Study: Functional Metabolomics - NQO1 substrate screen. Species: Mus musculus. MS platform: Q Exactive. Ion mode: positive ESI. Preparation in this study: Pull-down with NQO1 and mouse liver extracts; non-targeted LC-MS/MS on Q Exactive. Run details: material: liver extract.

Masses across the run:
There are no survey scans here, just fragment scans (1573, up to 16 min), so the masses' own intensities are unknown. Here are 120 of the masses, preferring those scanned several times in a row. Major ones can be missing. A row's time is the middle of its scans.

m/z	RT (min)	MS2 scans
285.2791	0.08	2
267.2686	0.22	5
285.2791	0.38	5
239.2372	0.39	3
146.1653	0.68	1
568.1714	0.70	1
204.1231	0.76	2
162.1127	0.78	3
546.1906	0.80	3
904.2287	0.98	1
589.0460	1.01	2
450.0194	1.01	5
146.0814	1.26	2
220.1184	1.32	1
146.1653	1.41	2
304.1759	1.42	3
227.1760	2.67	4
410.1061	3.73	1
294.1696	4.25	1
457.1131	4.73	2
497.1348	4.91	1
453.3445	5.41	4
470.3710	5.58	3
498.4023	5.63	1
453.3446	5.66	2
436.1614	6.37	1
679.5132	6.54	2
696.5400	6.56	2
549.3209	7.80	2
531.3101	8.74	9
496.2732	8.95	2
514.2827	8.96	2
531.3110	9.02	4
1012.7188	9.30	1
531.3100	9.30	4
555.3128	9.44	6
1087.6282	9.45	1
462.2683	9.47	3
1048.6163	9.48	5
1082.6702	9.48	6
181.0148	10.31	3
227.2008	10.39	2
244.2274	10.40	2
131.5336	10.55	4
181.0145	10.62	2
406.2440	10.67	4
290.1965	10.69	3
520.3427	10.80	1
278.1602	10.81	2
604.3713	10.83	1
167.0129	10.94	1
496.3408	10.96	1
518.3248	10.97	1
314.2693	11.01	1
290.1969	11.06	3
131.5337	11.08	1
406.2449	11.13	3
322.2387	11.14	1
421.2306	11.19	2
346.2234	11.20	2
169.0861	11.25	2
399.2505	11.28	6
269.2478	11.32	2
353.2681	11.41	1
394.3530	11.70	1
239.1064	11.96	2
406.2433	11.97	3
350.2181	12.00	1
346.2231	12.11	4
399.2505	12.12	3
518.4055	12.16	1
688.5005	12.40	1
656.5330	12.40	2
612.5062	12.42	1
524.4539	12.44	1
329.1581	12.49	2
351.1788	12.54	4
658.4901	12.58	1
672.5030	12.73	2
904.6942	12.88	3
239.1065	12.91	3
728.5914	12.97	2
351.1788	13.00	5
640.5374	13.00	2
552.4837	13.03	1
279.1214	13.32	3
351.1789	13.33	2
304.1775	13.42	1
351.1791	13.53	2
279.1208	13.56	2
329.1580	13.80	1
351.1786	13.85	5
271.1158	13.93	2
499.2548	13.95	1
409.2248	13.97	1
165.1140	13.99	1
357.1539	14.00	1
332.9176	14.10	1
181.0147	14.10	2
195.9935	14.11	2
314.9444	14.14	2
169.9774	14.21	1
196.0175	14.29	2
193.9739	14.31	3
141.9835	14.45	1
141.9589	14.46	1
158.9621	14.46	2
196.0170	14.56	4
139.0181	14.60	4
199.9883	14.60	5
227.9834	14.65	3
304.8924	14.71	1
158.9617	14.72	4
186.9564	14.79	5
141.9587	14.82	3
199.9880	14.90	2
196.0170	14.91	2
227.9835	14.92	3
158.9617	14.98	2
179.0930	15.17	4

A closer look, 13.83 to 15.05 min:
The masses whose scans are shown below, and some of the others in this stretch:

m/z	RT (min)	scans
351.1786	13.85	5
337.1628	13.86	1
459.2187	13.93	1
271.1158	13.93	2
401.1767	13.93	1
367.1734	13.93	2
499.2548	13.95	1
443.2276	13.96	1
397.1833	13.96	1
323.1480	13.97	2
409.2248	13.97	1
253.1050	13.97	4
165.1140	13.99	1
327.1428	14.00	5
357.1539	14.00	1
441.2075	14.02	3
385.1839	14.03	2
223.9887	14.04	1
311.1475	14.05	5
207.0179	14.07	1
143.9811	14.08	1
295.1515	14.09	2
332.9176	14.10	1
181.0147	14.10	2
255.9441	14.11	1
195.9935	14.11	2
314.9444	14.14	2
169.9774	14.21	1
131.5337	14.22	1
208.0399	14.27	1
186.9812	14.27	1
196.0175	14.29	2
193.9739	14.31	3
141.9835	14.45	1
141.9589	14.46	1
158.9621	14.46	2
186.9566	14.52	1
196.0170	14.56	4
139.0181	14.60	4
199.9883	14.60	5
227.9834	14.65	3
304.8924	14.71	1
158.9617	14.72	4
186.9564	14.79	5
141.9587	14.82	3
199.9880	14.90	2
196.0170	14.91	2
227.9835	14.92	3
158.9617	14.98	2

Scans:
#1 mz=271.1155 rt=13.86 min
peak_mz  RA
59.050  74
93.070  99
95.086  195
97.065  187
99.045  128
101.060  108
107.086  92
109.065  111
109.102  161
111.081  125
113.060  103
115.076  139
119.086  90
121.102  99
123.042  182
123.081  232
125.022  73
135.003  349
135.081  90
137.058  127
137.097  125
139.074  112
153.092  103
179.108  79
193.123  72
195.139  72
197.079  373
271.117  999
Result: Ion formula probably C11H20NaO6+. Another ion of the same compound would help confirm this.
Annotated peaks:
- 271.117 C11H20NaO6+ precursor
- 197.079 C8H14NaO4+
- 179.108 C11H15O2+
- 153.092 C9H13O2+
- 139.074 C6H12NaO2+
- 137.058 C6H10NaO2+
- 135.081 C9H11O+
- 125.022 C4H6NaO3+
- 123.042 C5H8NaO2+
- 119.086 C9H11+
- 115.076 C6H11O2+
- 113.060 C6H9O2+
- 111.081 C7H11O+
- 109.102 C8H13+
- 109.065 C7H9O+
- 107.086 C8H11+
- 101.060 C5H9O2+
- 99.045 C5H7O2+
- 97.065 C6H9O+
- 95.086 C7H11+
- 93.070 C7H9+
- 59.050 C3H7O+

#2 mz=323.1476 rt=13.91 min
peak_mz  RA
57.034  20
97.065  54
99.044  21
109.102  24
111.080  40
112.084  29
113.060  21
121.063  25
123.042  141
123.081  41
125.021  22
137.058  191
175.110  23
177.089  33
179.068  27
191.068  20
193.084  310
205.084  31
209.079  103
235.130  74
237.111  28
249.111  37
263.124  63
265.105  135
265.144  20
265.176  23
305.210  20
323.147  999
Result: C15H24NaO6+; most likely C15H24O6 as [M+Na]+. No structure assigned.
Annotated peaks:
- 323.147 C15H24NaO6+ precursor
- 265.144 C15H21O4+
- 265.105 C12H18NaO5+
- 249.111 C12H18NaO4+
- 235.130 C12H20NaO3+
- 209.079 C9H14NaO4+
- 205.084 C10H14NaO3+
- 193.084 C9H14NaO3+
- 191.068 C9H12NaO3+
- 179.068 C8H12NaO3+
- 177.089 C9H14NaO2+
- 175.110 C10H16NaO+
- 137.058 C6H10NaO2+
- 125.021 C4H6NaO3+
- 123.042 C5H8NaO2+
- 121.063 C6H10NaO+
- 113.060 C6H9O2+
- 111.080 C7H11O+
- 109.102 C8H13+
- 99.044 C5H7O2+
- 97.065 C6H9O+
- 57.034 C3H5O+

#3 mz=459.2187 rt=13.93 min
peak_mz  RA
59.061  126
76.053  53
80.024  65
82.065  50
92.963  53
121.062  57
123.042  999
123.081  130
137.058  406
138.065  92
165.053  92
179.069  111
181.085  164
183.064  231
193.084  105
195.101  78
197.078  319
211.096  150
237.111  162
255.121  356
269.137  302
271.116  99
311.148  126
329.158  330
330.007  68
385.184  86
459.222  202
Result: Probably not a sample metabolite as such: magnesium adduct ion, MgC16H38N3O8Cl+.

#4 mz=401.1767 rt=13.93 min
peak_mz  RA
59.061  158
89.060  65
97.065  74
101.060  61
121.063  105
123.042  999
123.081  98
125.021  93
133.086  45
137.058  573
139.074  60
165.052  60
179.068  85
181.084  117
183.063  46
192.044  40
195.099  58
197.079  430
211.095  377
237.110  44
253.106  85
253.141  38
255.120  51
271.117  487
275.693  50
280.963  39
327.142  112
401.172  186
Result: Fragments with one fitting formula: 97.065 C6H9O+, 89.060 C4H9O2+, 59.061 C2H7N2+.

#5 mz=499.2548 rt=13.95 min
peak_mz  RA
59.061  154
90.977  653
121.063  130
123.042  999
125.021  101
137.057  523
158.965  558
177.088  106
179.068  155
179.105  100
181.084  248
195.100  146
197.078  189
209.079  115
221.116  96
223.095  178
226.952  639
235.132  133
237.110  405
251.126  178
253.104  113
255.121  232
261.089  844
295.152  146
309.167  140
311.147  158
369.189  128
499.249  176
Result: Ion formula probably C23H40NaO10+.
Annotated peaks:
- 499.249 C23H40NaO10+ precursor
- 369.189 C17H30NaO7+
- 311.147 C14H24NaO6+
- 309.167 C15H26NaO5+
- 295.152 C14H24NaO5+
- 255.121 C11H20NaO5+
- 253.104 C11H18NaO5+
- 251.126 C12H20NaO4+
- 237.110 C11H18NaO4+
- 223.095 C10H16NaO4+
- 221.116 C11H18NaO3+
- 209.079 C9H14NaO4+
- 197.078 C8H14NaO4+
- 195.100 C9H16NaO3+
- 181.084 C8H14NaO3+
- 179.105 C9H16NaO2+
- 179.068 C8H12NaO3+
- 177.088 C9H14NaO2+
- 137.057 C6H10NaO2+
- 125.021 C4H6NaO3+
- 123.042 C5H8NaO2+
- 121.063 C6H10NaO+

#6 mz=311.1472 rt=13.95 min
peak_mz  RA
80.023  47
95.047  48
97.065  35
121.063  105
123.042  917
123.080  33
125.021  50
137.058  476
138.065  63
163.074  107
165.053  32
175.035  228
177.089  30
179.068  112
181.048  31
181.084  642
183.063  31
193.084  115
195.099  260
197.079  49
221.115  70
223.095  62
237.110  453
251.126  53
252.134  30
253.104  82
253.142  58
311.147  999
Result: C14H24NaO6+; most likely C14H24O6 as [M+Na]+. No structure assigned.
Annotated peaks:
- 311.147 C14H24NaO6+ precursor
- 253.142 C12H22NaO4+
- 253.104 C11H18NaO5+
- 251.126 C12H20NaO4+
- 237.110 C11H18NaO4+
- 223.095 C10H16NaO4+
- 221.115 C11H18NaO3+
- 197.079 C8H14NaO4+
- 195.099 C9H16NaO3+
- 193.084 C9H14NaO3+
- 181.084 C8H14NaO3+
- 179.068 C8H12NaO3+
- 163.074 C8H12NaO2+
- 137.058 C6H10NaO2+
- 125.021 C4H6NaO3+
- 123.042 C5H8NaO2+
- 121.063 C6H10NaO+
- 95.047 C4H8NaO+

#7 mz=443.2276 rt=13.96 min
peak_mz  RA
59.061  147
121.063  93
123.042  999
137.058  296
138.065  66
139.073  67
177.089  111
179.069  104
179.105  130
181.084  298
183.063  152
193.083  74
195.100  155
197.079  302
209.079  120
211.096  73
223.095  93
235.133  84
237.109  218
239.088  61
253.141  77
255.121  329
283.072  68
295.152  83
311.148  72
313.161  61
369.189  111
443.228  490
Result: Ion formula probably C20H36NaO9+. Another ion of the same compound would help confirm this.
Annotated peaks:
- 443.228 C20H36NaO9+ precursor
- 369.189 C17H30NaO7+
- 313.161 C14H26NaO6+
- 311.148 C14H24NaO6+
- 295.152 C14H24NaO5+
- 255.121 C11H20NaO5+
- 253.141 C12H22NaO4+
- 237.109 C11H18NaO4+
- 235.133 C14H19O3+
- 223.095 C10H16NaO4+
- 211.096 C11H15O4+
- 209.079 C9H14NaO4+
- 197.079 C8H14NaO4+
- 195.100 C9H16NaO3+
- 193.083 C9H14NaO3+
- 183.063 C7H12NaO4+
- 181.084 C8H14NaO3+
- 179.105 C9H16NaO2+
- 179.069 C8H12NaO3+
- 177.089 C9H14NaO2+
- 139.073 C6H12NaO2+
- 137.058 C6H10NaO2+
- 123.042 C5H8NaO2+
- 121.063 C6H10NaO+

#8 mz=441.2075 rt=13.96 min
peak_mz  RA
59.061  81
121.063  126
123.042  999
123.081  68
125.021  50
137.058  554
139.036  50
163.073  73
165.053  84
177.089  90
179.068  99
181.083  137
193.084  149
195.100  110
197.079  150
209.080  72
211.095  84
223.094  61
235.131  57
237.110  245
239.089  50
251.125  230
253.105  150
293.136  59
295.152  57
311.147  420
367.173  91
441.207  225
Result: C20H34NaO9+; most likely C20H34O9 as [M+Na]+. No structure assigned.
Annotated peaks:
- 441.207 C20H34NaO9+ precursor
- 367.173 C17H28NaO7+
- 311.147 C14H24NaO6+
- 295.152 C14H24NaO5+
- 293.136 C14H22NaO5+
- 253.105 C11H18NaO5+
- 251.125 C12H20NaO4+
- 239.089 C10H16NaO5+
- 237.110 C11H18NaO4+
- 235.131 C12H20NaO3+
- 223.094 C10H16NaO4+
- 211.095 C9H16NaO4+
- 209.080 C9H14NaO4+
- 197.079 C8H14NaO4+
- 195.100 C9H16NaO3+
- 193.084 C9H14NaO3+
- 181.083 C8H14NaO3+
- 179.068 C8H12NaO3+
- 177.089 C9H14NaO2+
- 165.053 C7H10NaO3+
- 163.073 C8H12NaO2+
- 139.036 C5H8NaO3+
- 137.058 C6H10NaO2+
- 125.021 C4H6NaO3+
- 123.042 C5H8NaO2+
- 121.063 C6H10NaO+

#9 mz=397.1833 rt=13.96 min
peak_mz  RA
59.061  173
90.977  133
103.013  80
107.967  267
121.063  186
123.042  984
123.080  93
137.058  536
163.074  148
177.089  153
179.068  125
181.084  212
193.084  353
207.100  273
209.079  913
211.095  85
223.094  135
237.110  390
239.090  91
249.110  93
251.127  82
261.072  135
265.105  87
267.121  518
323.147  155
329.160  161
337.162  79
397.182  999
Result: Ion formula probably C18H30NaO8+. This spectrum alone may not be enough to confirm it.
Annotated peaks:
- 397.182 C18H30NaO8+ precursor
- 337.162 C16H26NaO6+
- 329.160 C16H25O7+
- 323.147 C15H24NaO6+
- 267.121 C12H20NaO5+
- 265.105 C12H18NaO5+
- 251.127 C12H20NaO4+
- 249.110 C12H18NaO4+
- 237.110 C11H18NaO4+
- 223.094 C10H16NaO4+
- 211.095 C9H16NaO4+
- 209.079 C9H14NaO4+
- 207.100 C10H16NaO3+
- 193.084 C9H14NaO3+
- 181.084 C8H14NaO3+
- 179.068 C8H12NaO3+
- 177.089 C9H14NaO2+
- 163.074 C8H12NaO2+
- 137.058 C6H10NaO2+
- 123.042 C5H8NaO2+
- 121.063 C6H10NaO+

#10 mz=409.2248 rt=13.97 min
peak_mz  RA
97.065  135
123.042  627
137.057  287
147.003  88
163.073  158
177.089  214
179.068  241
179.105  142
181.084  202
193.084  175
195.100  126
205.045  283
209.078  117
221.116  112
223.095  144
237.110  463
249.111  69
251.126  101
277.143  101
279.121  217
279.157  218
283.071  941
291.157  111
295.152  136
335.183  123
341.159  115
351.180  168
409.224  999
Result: Ion formula probably C23H29N4O3+.

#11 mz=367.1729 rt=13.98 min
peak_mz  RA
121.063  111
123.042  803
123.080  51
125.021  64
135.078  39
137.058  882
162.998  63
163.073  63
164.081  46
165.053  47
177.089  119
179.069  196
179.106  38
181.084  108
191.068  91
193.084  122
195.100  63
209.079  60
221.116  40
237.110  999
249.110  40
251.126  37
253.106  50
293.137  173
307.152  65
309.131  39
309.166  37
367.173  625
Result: C17H28NaO7+; most likely C17H28O7 as [M+Na]+. No structure assigned.
Annotated peaks:
- 367.173 C17H28NaO7+ precursor
- 307.152 C15H24NaO5+
- 293.137 C14H22NaO5+
- 253.106 C11H18NaO5+
- 237.110 C11H18NaO4+
- 221.116 C11H18NaO3+
- 209.079 C9H14NaO4+
- 195.100 C9H16NaO3+
- 193.084 C9H14NaO3+
- 191.068 C9H12NaO3+
- 181.084 C8H14NaO3+
- 179.069 C8H12NaO3+
- 177.089 C9H14NaO2+
- 165.053 C7H10NaO3+
- 163.073 C8H12NaO2+
- 137.058 C6H10NaO2+
- 125.021 C4H6NaO3+
- 123.042 C5H8NaO2+
- 121.063 C6H10NaO+

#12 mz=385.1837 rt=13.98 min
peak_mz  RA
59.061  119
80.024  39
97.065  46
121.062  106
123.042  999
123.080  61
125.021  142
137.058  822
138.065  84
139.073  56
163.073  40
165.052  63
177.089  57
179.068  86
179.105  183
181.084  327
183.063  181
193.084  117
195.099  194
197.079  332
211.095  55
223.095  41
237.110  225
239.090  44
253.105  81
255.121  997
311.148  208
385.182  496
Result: Ion formula probably C17H30NaO8+.
Annotated peaks:
- 385.182 C17H30NaO8+ precursor
- 255.121 C11H20NaO5+
- 253.105 C11H18NaO5+
- 239.090 C10H16NaO5+
- 237.110 C11H18NaO4+
- 223.095 C10H16NaO4+
- 211.095 C9H16NaO4+
- 197.079 C8H14NaO4+
- 195.099 C9H16NaO3+
- 193.084 C9H14NaO3+
- 183.063 C7H12NaO4+
- 181.084 C8H14NaO3+
- 179.105 C9H16NaO2+
- 179.068 C8H12NaO3+
- 177.089 C9H14NaO2+
- 165.052 C7H10NaO3+
- 163.073 C8H12NaO2+
- 139.073 C6H12NaO2+
- 137.058 C6H10NaO2+
- 125.021 C4H6NaO3+
- 123.042 C5H8NaO2+
- 121.062 C6H10NaO+
- 97.065 C6H9O+

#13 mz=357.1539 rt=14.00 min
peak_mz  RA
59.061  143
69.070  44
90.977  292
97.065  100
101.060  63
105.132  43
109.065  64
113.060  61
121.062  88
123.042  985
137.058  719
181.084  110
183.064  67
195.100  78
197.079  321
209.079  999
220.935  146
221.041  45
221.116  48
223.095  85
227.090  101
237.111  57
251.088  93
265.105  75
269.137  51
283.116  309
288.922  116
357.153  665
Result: C15H26NaO8+; most likely C15H26O8 as [M+Na]+. No structure assigned.
Annotated peaks:
- 357.153 C15H26NaO8+ precursor
- 283.116 C12H20NaO6+
- 269.137 C12H22NaO5+
- 265.105 C12H18NaO5+
- 251.088 C11H16NaO5+
- 237.111 C11H18NaO4+
- 227.090 C9H16NaO5+
- 223.095 C10H16NaO4+
- 221.116 C11H18NaO3+
- 209.079 C9H14NaO4+
- 197.079 C8H14NaO4+
- 195.100 C9H16NaO3+
- 183.064 C7H12NaO4+
- 181.084 C8H14NaO3+
- 137.058 C6H10NaO2+
- 123.042 C5H8NaO2+
- 121.062 C6H10NaO+
- 113.060 C6H9O2+
- 109.065 C7H9O+
- 101.060 C5H9O2+
- 97.065 C6H9O+
- 69.070 C5H9+

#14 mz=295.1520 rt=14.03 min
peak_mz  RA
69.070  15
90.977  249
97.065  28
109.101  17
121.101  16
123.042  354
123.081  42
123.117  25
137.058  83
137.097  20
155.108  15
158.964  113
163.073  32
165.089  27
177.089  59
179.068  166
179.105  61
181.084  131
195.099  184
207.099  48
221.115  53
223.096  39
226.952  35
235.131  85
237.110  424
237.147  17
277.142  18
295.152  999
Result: Ion formula probably C14H24NaO5+.
Annotated peaks:
- 295.152 C14H24NaO5+ precursor
- 277.142 C14H22NaO4+
- 237.147 C12H22NaO3+
- 237.110 C11H18NaO4+
- 235.131 C12H20NaO3+
- 221.115 C11H18NaO3+
- 207.099 C10H16NaO3+
- 195.099 C9H16NaO3+
- 181.084 C8H14NaO3+
- 179.105 C9H16NaO2+
- 179.068 C8H12NaO3+
- 177.089 C9H14NaO2+
- 165.089 C8H14NaO2+
- 163.073 C8H12NaO2+
- 137.058 C6H10NaO2+
- 123.117 C9H15+
- 123.042 C5H8NaO2+
- 109.101 C8H13+
- 97.065 C6H9O+

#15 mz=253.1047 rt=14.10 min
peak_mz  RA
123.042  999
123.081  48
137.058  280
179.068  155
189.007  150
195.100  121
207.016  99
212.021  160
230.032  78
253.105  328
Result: C11H18NaO5+; most likely C11H18O5 as [M+Na]+. No structure assigned.
Annotated peaks:
- 253.105 C11H18NaO5+ precursor
- 195.100 C9H16NaO3+
- 179.068 C8H12NaO3+
- 137.058 C6H10NaO2+
- 123.042 C5H8NaO2+

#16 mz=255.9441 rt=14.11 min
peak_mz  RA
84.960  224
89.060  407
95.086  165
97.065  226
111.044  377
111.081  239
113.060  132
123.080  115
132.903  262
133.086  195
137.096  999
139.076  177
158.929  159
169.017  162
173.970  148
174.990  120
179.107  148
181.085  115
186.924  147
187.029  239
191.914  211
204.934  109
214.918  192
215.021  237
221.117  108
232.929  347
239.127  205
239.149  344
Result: Unassigned.

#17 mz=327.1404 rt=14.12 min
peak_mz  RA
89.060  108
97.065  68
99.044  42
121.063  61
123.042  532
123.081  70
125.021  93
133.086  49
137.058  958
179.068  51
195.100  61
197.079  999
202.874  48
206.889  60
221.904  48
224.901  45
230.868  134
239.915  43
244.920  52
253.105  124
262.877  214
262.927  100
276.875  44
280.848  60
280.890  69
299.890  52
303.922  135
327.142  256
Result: C14H24NaO7+; most likely C14H24O7 as [M+Na]+. No structure assigned.
Annotated peaks:
- 327.142 C14H24NaO7+ precursor
- 253.105 C11H18NaO5+
- 197.079 C8H14NaO4+
- 195.100 C9H16NaO3+
- 179.068 C8H12NaO3+
- 137.058 C6H10NaO2+
- 133.086 C6H13O3+
- 125.021 C4H6NaO3+
- 123.042 C5H8NaO2+
- 121.063 C6H10NaO+
- 99.044 C5H7O2+
- 97.065 C6H9O+
- 89.060 C4H9O2+

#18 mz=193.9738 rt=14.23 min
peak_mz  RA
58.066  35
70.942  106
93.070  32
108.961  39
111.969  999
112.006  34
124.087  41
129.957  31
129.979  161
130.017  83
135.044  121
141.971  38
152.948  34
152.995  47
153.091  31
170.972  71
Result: Likely inorganic or metal-containing ion. A better scan would help confirm this.

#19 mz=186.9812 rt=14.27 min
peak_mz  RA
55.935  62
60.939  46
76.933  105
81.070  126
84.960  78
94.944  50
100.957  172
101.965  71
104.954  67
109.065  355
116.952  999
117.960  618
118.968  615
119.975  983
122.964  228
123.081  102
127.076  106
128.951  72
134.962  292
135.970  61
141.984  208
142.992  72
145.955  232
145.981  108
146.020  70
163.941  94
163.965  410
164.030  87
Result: Likely inorganic or metal-containing ion.

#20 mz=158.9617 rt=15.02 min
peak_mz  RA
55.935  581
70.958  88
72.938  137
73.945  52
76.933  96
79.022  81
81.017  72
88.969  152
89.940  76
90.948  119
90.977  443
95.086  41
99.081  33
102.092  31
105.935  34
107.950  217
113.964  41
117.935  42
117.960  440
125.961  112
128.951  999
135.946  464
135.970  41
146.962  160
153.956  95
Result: Likely salt cluster ion.

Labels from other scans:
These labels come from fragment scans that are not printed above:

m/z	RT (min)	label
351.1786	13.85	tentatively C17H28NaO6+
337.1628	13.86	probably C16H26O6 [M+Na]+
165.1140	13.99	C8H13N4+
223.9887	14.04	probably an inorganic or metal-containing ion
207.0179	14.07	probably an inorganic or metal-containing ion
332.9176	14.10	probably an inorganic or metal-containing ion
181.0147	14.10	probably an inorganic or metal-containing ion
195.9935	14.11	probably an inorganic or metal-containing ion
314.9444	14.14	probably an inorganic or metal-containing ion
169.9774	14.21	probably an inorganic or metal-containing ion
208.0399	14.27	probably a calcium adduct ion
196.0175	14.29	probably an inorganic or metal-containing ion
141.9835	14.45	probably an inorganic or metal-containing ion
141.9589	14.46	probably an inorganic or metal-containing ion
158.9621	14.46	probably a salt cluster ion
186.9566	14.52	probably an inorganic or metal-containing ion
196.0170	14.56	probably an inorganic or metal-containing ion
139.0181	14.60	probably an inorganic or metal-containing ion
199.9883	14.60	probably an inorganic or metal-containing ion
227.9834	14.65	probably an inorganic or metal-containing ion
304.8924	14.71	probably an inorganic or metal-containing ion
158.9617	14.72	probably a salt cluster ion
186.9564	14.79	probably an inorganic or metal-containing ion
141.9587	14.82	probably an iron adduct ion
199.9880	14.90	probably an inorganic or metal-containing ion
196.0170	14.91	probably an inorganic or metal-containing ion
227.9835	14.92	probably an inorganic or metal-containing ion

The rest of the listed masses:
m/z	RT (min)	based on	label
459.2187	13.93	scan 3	probably a magnesium adduct ion
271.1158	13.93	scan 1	tentatively C11H20NaO6+
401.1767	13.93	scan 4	not assigned
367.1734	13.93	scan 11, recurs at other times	probably C17H28O7 [M+Na]+ (perhaps background, or a peak's tail)
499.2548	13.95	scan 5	tentatively C23H40NaO10+
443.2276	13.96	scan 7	tentatively C20H36NaO9+
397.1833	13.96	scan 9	tentatively C18H30NaO8+
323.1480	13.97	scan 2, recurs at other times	probably C15H24O6 [M+Na]+ (perhaps background, or a peak's tail)
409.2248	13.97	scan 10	tentatively C23H29N4O3+
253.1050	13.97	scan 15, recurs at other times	probably C11H18O5 [M+Na]+ (perhaps background, or a peak's tail)
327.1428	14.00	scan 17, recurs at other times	probably C14H24O7 [M+Na]+ (perhaps background, or a peak's tail)
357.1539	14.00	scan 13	probably C15H26O8 [M+Na]+
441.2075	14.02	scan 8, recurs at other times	probably C20H34O9 [M+Na]+ (perhaps background, or a peak's tail)
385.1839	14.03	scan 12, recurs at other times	tentatively C17H30NaO8+ (perhaps background, or a peak's tail)
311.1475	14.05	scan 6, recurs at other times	probably C14H24O6 [M+Na]+ (perhaps background, or a peak's tail)
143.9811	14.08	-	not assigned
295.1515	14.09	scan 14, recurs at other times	tentatively C14H24NaO5+ (perhaps background, or a peak's tail)
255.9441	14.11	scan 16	not assigned
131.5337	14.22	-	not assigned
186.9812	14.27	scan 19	probably an inorganic or metal-containing ion
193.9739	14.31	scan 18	probably an inorganic or metal-containing ion
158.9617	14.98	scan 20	probably a salt cluster ion